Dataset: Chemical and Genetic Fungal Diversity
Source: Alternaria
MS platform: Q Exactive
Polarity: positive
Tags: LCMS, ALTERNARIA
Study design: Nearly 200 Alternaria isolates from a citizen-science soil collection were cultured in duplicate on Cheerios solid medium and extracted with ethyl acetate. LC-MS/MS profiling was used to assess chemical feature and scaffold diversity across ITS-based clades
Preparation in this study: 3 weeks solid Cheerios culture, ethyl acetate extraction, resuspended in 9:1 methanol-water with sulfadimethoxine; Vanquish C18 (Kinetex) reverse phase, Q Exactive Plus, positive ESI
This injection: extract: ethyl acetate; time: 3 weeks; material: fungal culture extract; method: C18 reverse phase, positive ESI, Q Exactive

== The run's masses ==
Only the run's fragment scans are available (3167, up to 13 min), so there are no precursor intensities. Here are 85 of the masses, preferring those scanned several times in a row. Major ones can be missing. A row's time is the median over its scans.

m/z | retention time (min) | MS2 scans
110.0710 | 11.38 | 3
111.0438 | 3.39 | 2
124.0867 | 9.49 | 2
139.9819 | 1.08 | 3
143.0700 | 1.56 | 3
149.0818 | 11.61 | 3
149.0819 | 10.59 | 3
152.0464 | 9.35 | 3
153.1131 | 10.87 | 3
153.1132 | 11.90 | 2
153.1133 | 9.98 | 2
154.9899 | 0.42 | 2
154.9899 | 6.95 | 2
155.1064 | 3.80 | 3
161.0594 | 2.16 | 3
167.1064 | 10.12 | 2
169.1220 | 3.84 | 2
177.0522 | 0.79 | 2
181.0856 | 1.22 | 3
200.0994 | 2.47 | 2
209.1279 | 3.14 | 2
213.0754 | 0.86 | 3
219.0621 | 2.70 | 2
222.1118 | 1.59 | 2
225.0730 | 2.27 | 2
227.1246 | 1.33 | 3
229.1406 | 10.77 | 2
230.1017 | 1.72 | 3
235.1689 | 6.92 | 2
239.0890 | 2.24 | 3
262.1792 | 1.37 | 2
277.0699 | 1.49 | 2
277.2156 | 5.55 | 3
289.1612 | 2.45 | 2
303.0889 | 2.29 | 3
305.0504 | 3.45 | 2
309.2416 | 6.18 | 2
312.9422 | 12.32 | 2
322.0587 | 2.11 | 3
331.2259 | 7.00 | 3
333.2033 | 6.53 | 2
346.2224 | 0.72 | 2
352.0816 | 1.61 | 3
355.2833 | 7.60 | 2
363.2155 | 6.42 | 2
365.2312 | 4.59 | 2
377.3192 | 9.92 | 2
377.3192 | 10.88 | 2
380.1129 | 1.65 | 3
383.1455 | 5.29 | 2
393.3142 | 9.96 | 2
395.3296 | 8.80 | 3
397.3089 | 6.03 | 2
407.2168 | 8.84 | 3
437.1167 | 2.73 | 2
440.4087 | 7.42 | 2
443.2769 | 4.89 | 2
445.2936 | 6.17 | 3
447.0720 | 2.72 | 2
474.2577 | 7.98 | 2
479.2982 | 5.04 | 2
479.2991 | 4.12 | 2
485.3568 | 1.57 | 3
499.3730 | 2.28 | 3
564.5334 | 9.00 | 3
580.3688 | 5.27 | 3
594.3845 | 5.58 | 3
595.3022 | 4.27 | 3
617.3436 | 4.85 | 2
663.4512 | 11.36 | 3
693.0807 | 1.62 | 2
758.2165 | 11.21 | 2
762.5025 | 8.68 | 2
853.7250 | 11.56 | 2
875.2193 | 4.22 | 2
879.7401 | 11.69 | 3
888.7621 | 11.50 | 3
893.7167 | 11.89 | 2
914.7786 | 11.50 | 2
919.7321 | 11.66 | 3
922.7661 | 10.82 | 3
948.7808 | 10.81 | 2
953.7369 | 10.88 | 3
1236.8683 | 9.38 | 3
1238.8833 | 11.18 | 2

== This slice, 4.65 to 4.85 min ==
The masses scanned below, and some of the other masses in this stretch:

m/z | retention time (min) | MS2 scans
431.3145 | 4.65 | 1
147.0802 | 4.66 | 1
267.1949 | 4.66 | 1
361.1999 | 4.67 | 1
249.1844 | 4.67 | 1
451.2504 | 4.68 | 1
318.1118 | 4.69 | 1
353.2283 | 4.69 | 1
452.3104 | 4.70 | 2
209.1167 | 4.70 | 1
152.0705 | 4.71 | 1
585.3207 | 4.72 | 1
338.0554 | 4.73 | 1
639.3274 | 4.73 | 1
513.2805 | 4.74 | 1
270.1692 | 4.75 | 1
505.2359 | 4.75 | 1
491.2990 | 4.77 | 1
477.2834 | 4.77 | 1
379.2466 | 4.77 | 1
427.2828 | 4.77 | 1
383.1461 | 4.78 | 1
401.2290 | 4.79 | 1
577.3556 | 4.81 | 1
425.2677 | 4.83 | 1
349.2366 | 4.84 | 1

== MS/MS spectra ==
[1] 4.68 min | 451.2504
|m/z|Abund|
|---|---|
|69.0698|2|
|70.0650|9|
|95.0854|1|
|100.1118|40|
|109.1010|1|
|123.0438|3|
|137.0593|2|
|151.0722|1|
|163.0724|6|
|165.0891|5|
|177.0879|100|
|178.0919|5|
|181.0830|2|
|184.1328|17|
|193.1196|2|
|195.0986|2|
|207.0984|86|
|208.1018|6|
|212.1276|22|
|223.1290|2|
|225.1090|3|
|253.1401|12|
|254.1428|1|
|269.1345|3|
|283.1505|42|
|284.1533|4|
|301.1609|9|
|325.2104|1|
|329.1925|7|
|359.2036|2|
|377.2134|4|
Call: Small ions: 100.1118 C6H14N+, 70.0650 C4H8N+. Formula: undetermined. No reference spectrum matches.

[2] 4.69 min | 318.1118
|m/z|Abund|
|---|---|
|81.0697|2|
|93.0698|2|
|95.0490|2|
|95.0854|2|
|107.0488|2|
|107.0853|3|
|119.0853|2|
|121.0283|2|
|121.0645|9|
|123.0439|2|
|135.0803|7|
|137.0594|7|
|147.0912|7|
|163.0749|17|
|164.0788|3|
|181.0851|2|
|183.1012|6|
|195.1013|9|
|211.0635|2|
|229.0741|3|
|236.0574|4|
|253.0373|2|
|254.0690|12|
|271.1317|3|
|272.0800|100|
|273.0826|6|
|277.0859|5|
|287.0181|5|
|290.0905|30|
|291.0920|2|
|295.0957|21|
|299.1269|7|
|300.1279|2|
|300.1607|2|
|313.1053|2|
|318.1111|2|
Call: Small ions: 147.0912 C9H11N2+, 137.0594 C8H9O2+, 135.0803 C9H11O+, 121.0645 C8H9O+. Formula: undetermined. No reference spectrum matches.

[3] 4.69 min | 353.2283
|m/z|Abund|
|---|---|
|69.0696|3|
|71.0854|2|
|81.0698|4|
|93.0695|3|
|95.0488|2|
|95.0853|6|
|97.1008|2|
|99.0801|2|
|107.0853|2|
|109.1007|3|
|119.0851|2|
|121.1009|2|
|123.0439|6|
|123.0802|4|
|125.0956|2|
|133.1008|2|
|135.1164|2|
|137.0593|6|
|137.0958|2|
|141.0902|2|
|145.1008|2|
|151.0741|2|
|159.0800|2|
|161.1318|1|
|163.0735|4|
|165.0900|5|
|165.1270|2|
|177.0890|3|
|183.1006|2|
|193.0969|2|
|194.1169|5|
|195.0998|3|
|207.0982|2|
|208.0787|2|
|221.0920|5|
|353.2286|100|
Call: Tentative composition C18H34NaO5+. A better scan would help confirm this. (p = 0.75).
Peaks: 69.0696 C5H9+ | 71.0854 C5H11+ | 81.0698 C6H9+ | 93.0695 C7H9+ | 95.0488 C6H7O+ | 95.0853 C7H11+ | 97.1008 C7H13+ | 99.0801 C6H11O+ | 107.0853 C8H11+ | 109.1007 C8H13+ | 119.0851 C9H11+ | 121.1009 C9H13+ | 123.0439 C7H7O2+ | 123.0802 C8H11O+ | 125.0956 C8H13O+ | 133.1008 C10H13+ | 135.1164 C10H15+ | 137.0593 C8H9O2+ | 137.0958 C9H13O+ | 141.0902 C8H13O2+ | 145.1008 C11H13+ | 151.0741 C9H11O2+ | 159.0800 C11H11O+ | 161.1318 C12H17+ | 163.0735 C8H12NaO2+ | 165.0900 C10H13O2+ | 165.1270 C11H17O+ | 177.0890 C9H14NaO2+ | 183.1006 C10H15O3+ | 207.0982 C10H16NaO3+ | 353.2286 precursor

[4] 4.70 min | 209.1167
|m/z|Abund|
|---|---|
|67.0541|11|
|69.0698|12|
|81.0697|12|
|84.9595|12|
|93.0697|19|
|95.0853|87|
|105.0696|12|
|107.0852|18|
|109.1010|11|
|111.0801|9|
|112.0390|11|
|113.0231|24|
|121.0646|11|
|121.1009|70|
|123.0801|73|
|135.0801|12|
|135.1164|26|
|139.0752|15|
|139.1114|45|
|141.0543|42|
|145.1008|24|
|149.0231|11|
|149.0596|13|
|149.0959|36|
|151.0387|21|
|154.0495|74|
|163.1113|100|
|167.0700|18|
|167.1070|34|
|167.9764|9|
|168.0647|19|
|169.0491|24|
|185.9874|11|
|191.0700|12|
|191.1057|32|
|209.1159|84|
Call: The ion is C12H17O3+. (p = 1.00).
Peaks: 67.0541 C5H7+ | 69.0698 C5H9+ | 81.0697 C6H9+ | 93.0697 C7H9+ | 95.0853 C7H11+ | 105.0696 C8H9+ | 107.0852 C8H11+ | 109.1010 C8H13+ | 111.0801 C7H11O+ (C5H6O2 lost) | 113.0231 C5H5O3+ (C7H12 lost) | 121.0646 C8H9O+ (C4H8O2 lost) | 121.1009 C9H13+ (C3H4O3 lost) | 123.0801 C8H11O+ (C4H6O2 lost) | 135.0801 C9H11O+ (C3H6O2 lost) | 135.1164 C10H15+ (C2H2O3 lost) | 139.0752 C8H11O2+ (C4H6O lost) | 139.1114 C9H15O+ (C3H2O2 lost) | 141.0543 C7H9O3+ (C5H8 lost) | 145.1008 C11H13+ (CH2O2 + H2O lost) | 149.0596 C9H9O2+ (C3H8O lost) | 149.0959 C10H13O+ (C2H4O2 lost) | 151.0387 C8H7O3+ (C4H10 lost) | 163.1113 C11H15O+ (CH2O2 lost) | 167.0700 C9H11O3+ (C3H6 lost) | 167.1070 C10H15O2+ (C2H2O lost) | 191.1057 C12H15O2+ (H2O lost) | 209.1159 precursor

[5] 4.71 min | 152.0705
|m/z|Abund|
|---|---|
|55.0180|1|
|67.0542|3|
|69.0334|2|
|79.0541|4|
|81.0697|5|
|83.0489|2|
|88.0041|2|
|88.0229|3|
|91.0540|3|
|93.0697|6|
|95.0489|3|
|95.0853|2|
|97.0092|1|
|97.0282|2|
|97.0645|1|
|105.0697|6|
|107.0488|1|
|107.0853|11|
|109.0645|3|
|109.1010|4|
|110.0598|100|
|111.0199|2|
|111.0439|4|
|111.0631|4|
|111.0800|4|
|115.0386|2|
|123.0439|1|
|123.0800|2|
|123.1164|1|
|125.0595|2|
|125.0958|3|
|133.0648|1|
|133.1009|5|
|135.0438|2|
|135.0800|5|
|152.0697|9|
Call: Tentatively Acetaminophen, CC(=O)Nc1ccc(O)cc1 (C8H9NO2, [M+H]+). (p = 0.50).
Candidates for C8H9NO2 [M+H]+, with the chance of each: Acetaminophen, CC(=O)Nc1ccc(O)cc1: 50% | 3-Acetamidophenol, CC(=O)Nc1cccc(O)c1: 13% | N-(6-oxocyclohexa-1,4-dien-1-yl)acetamide, CC(=O)NC1=CCC=CC1=O: 3% | something else: 34%
Peaks: 79.0541 C6H7+ (C2H3NO2 lost) | 81.0697 C6H9+ (C2HNO2 lost) | 93.0697 C7H9+ (CHNO2 lost) | 110.0598 C6H8NO+ (C2H2O lost) | 111.0439 C6H7O2+ (C2H3N lost) | 152.0697 precursor

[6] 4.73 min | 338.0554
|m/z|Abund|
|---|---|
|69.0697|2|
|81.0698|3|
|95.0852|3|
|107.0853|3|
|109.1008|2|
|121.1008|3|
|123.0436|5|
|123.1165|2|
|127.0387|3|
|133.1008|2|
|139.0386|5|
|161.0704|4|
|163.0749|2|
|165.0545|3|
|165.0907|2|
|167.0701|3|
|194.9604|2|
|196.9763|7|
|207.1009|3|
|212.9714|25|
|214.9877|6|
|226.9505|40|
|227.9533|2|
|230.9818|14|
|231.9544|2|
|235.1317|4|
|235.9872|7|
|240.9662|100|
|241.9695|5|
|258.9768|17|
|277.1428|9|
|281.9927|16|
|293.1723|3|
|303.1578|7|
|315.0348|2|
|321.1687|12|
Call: Reads as inorganic or metal-containing ion. (p = 0.80)

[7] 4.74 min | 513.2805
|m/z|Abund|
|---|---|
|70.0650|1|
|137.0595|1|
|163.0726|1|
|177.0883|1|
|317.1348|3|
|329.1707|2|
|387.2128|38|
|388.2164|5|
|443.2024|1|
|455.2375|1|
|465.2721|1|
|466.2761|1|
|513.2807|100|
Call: Likely formula C28H42O7 ([M+Na]+, ion C28H42NaO7+). (p = 0.78).
Peaks: 317.1348 C16H22NaO5+ | 329.1707 C18H26NaO4+ | 387.2128 C21H32NaO5+ | 513.2807 precursor

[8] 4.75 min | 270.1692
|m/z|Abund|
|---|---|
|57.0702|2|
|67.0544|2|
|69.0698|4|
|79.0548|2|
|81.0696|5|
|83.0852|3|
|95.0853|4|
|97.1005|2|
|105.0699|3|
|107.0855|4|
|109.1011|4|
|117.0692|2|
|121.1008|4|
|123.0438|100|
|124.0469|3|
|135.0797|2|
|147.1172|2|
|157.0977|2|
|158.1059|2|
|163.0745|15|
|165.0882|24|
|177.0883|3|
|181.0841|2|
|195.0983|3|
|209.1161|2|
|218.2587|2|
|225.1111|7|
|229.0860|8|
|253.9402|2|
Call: Likely formula C14H20O4 ([M+NH4]+, ion C14H24NO4+). (p = 0.88).
Candidates for C14H20O4 [M+NH4]+, with the chance of each: 1-(3,4-dihydroxyphenyl)-5-hydroxyoctan-3-one, CCCC(O)CC(=O)CCc1ccc(O)c(O)c1: 38% | something else: 62%
Peaks: 81.0696 C6H9+ | 95.0853 C7H11+ | 109.1011 C8H13+ | 121.1008 C9H13+ | 123.0438 C7H7O2+ | 225.1111 C12H17O4+ (C2H7N lost)

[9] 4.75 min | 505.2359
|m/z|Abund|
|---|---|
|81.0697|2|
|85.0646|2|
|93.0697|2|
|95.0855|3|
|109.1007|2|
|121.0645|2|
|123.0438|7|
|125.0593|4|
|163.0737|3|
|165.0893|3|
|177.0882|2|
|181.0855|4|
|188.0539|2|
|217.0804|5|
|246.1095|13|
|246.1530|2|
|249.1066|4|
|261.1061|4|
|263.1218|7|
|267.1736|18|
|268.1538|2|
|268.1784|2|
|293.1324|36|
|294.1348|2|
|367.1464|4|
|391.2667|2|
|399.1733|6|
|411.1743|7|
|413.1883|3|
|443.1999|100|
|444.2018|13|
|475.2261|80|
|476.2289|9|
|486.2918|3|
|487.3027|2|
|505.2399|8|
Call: Precursor loses CH2O to 475.2261. Small ions: 123.0438 C7H7O2+. Formula: undetermined. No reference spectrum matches.

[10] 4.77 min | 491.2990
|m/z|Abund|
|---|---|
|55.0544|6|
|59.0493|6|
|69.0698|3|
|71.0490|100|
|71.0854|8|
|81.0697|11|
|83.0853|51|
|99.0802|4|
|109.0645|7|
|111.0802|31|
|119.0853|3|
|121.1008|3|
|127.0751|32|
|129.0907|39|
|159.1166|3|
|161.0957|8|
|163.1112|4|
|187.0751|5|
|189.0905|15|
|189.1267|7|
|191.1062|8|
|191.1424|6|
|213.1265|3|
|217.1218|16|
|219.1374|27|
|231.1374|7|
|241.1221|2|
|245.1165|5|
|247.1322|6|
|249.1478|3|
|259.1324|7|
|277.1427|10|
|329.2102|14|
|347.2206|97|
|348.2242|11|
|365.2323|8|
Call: Elutes with scan 7, and together they fit one molecule, C28H42O7, as [M+Na]+ there and [M+H]+ here. So this ion is probably C28H43O7+.
Peaks: 55.0544 C4H7+ | 59.0493 C3H7O+ | 71.0490 C4H7O+ | 71.0854 C5H11+ | 81.0697 C6H9+ | 83.0853 C6H11+ | 109.0645 C7H9O+ | 111.0802 C7H11O+ | 127.0751 C7H11O2+ | 129.0907 C7H13O2+ | 161.0957 C11H13O+ | 187.0751 C12H11O2+ | 189.0905 C12H13O2+ | 189.1267 C13H17O+ | 191.1062 C12H15O2+ | 191.1424 C13H19O+ | 217.1218 C14H17O2+ | 219.1374 C14H19O2+ | 231.1374 C15H19O2+ | 245.1165 C15H17O3+ | 247.1322 C15H19O3+ | 259.1324 C16H19O3+ | 277.1427 C16H21O4+ | 329.2102 C21H29O3+ | 347.2206 C21H31O4+ | 365.2323 C21H33O5+

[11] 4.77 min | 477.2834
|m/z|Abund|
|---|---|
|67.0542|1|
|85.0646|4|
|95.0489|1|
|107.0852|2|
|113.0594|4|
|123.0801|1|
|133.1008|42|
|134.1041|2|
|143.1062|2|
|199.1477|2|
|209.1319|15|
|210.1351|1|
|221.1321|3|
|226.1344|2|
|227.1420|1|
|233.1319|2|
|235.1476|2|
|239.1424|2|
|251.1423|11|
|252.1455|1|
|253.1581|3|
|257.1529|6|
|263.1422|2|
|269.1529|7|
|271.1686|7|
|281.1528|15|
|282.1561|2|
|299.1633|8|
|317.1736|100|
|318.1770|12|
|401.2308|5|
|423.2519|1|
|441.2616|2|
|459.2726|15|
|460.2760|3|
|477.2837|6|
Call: The ion is C27H41O7+. (p = 0.95).
Peaks: 85.0646 C5H9O+ | 133.1008 C10H13+ | 209.1319 C16H17+ | 251.1423 C18H19O+ | 257.1529 C17H21O2+ | 269.1529 C18H21O2+ | 271.1686 C18H23O2+ | 299.1633 C19H23O3+ | 317.1736 C19H25O4+ | 401.2308 C24H33O5+ (C3H8O2 lost) | 459.2726 C27H39O6+ (H2O lost) | 477.2837 precursor

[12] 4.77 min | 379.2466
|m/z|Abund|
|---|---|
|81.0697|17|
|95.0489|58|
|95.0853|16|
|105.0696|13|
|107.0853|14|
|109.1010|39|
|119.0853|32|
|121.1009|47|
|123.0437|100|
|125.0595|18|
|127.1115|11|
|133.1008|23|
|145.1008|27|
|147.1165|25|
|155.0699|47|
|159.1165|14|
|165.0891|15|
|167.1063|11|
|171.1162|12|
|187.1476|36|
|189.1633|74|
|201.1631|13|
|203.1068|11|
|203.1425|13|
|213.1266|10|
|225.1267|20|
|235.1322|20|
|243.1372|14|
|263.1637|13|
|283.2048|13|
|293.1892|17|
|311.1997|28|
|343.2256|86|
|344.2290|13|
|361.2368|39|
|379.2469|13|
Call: The ion is C22H35O5+. (p = 1.00). Likely class: Prenol lipids.
Peaks: 81.0697 C6H9+ | 95.0489 C6H7O+ | 95.0853 C7H11+ | 105.0696 C8H9+ | 107.0853 C8H11+ | 109.1010 C8H13+ | 119.0853 C9H11+ | 121.1009 C9H13+ | 123.0437 C7H7O2+ | 125.0595 C7H9O2+ | 127.1115 C8H15O+ | 133.1008 C10H13+ | 145.1008 C11H13+ | 147.1165 C11H15+ | 155.0699 C8H11O3+ | 159.1165 C12H15+ | 167.1063 C10H15O2+ | 171.1162 C13H15+ | 187.1476 C14H19+ | 189.1633 C14H21+ | 201.1631 C15H21+ | 203.1068 C13H15O2+ | 203.1425 C14H19O+ | 235.1322 C14H19O3+ | 263.1637 C16H23O3+ | 283.2048 C20H27O+ | 293.1892 C21H25O+ | 311.1997 C21H27O2+ | 343.2256 C22H31O3+ (2 H2O lost) | 361.2368 C22H33O4+ (H2O lost) | 379.2469 precursor

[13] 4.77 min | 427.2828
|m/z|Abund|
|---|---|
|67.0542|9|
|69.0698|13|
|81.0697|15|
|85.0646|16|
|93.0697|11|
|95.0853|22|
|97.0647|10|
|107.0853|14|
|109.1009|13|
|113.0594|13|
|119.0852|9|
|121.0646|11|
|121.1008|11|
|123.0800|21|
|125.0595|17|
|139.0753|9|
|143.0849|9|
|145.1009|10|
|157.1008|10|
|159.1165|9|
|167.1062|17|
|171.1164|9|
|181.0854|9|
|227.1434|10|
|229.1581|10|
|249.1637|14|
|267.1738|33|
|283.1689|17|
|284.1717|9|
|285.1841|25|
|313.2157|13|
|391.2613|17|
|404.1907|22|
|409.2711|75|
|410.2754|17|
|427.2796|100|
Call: Precursor loses 2 H2O to 391.2613. Small ions: 171.1164 C13H15+, 159.1165 C12H15+, 157.1008 C12H13+, 145.1009 C11H13+, 143.0849 C11H11+, 139.0753 C8H11O2+, 125.0595 C7H9O2+, 123.0800 C8H11O+, 121.1008 C9H13+, 121.0646 C8H9O+, 119.0852 C9H11+, 113.0594 C6H9O2+, 109.1009 C8H13+, 107.0853 C8H11+, 97.0647 C6H9O+, 95.0853 C7H11+, 93.0697 C7H9+, 85.0646 C5H9O+, 81.0697 C6H9+, 69.0698 C5H9+, 67.0542 C5H7+. Formula: undetermined. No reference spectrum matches.

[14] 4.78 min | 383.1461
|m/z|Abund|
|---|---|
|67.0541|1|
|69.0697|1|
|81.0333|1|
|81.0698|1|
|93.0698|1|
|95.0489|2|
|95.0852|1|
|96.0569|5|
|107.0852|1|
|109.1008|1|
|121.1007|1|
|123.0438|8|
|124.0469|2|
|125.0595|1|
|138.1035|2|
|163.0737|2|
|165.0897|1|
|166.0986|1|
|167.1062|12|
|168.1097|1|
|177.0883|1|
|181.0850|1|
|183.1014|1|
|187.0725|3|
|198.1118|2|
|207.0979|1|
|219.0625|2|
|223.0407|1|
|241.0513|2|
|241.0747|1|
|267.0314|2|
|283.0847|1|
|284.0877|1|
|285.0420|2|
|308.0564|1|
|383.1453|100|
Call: Tentative composition C20H24NaO6+. A better scan would help confirm this. (p = 0.65).
Peaks: 67.0541 C5H7+ | 69.0697 C5H9+ | 81.0333 C5H5O+ | 81.0698 C6H9+ | 93.0698 C7H9+ | 95.0489 C6H7O+ | 95.0852 C7H11+ | 107.0852 C8H11+ | 109.1008 C8H13+ | 121.1007 C9H13+ | 123.0438 C7H7O2+ | 125.0595 C7H9O2+ | 165.0897 C10H13O2+ | 166.0986 C10H14O2+• | 167.1062 C10H15O2+ | 177.0883 C9H14NaO2+ | 181.0850 C10H13O3+ | 183.1014 C10H15O3+ | 187.0725 C10H12NaO2+ | 207.0979 C10H16NaO3+ | 219.0625 C10H12NaO4+ | 383.1453 precursor

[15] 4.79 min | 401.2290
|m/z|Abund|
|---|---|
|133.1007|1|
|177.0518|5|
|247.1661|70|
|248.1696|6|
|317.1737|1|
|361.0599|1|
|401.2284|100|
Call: Likely formula C22H34O5 ([M+Na]+, ion C22H34NaO5+). (p = 1.00). Likely class: Prenol lipids.
Candidates for C22H34O5 [M+Na]+, with the chance of each: Tricycloalternarene 7b, COC1CCC2=C(CC3C(C(C)CCC(O)C(C)(C)O)=CCC3(C)O2)C1=O: 9% | Tricycloalternarene 7a, COC1CCC(=O)C2=C1OC1(C)CC=C(C(C)CCC(O)C(C)(C)O)C1C2: 7% | something else: 84%
Peaks: 177.0518 C8H10NaO3+ | 247.1661 C14H24NaO2+ | 401.2284 precursor

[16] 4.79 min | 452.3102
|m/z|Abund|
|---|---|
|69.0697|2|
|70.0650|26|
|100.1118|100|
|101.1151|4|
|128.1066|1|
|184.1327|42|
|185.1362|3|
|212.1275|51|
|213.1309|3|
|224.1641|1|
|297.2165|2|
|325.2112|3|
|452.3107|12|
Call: Likely formula C24H41N3O5 ([M+H]+, ion C24H42N3O5+). (p = 0.81). Likely class: Peptidomimetics.
Peaks: 70.0650 C4H8N+ | 100.1118 C6H14N+ | 184.1327 C10H18NO2+ | 212.1275 C11H18NO3+ | 452.3107 precursor

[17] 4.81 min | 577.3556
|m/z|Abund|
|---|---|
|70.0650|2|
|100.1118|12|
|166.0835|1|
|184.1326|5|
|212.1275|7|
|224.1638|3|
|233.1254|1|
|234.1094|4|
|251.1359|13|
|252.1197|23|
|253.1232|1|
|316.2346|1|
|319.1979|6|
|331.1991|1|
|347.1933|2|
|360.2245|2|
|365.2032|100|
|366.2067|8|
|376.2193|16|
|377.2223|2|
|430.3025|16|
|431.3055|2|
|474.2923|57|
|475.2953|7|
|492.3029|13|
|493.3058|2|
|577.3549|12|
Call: Likely formula C28H50N4O7 ([M+Na]+, ion C28H50N4NaO7+). (p = 0.94).
Peaks: 100.1118 C6H14N+ | 184.1326 C10H18NO2+ | 212.1275 C11H18NO3+ | 234.1094 C11H17NNaO3+ | 251.1359 C11H20N2NaO3+ | 252.1197 C11H19NNaO4+ | 376.2193 C18H31N3NaO4+ | 430.3025 C23H41N3NaO3+ | 474.2923 C24H41N3NaO5+ | 492.3029 C24H43N3NaO6+ (C4H7NO lost) | 577.3549 precursor

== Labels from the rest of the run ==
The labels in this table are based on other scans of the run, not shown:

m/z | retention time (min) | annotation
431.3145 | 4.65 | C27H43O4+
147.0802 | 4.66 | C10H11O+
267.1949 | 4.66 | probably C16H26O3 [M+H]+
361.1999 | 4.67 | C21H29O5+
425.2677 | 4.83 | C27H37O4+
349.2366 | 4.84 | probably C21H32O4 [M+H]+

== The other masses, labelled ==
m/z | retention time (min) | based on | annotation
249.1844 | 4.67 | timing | probably [M+H-H2O]+ of the molecule that gives 267.1949 (C16H26O3)
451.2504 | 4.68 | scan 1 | no label
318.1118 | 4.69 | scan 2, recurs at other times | no label (perhaps background, or a peak's tail)
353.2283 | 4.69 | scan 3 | tentatively C18H34NaO5+
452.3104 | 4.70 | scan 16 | probably C24H41N3O5 [M+H]+
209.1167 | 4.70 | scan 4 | C12H17O3+
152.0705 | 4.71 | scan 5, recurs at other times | tentatively Acetaminophen, C8H9NO2 [M+H]+ (perhaps background, or a peak's tail)
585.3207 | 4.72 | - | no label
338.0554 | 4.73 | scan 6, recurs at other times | probably an inorganic or metal-containing ion (perhaps background, or a peak's tail)
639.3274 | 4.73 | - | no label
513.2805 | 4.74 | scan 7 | probably C28H42O7 [M+Na]+
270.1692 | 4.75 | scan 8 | probably C14H20O4 [M+NH4]+
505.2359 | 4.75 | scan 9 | no label
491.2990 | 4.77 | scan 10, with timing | probably [M+H]+ of the molecule that gives 513.2805 (C28H42O7)
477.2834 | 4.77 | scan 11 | C27H41O7+
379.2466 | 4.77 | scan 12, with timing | probably [M+H]+ of the molecule that gives 401.2290 (C22H34O5)
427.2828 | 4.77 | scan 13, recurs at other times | no label (perhaps background, or a peak's tail)
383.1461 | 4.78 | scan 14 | tentatively C20H24NaO6+
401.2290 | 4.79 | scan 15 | probably C22H34O5 [M+Na]+
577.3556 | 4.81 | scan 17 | probably C28H50N4O7 [M+Na]+

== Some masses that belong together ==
- At 4.66 min, 2 masses probably come from one molecule, C16H26O3: 267.1949 [M+H]+ and 249.1844 [M+H-H2O]+.
- At 4.74 min, 2 masses probably come from one molecule, C28H42O7: 513.2805 [M+Na]+ and 491.2990 [M+H]+.
- At 4.79 min, 2 masses probably come from one molecule, C22H34O5: 401.2290 [M+Na]+ and 379.2466 [M+H]+.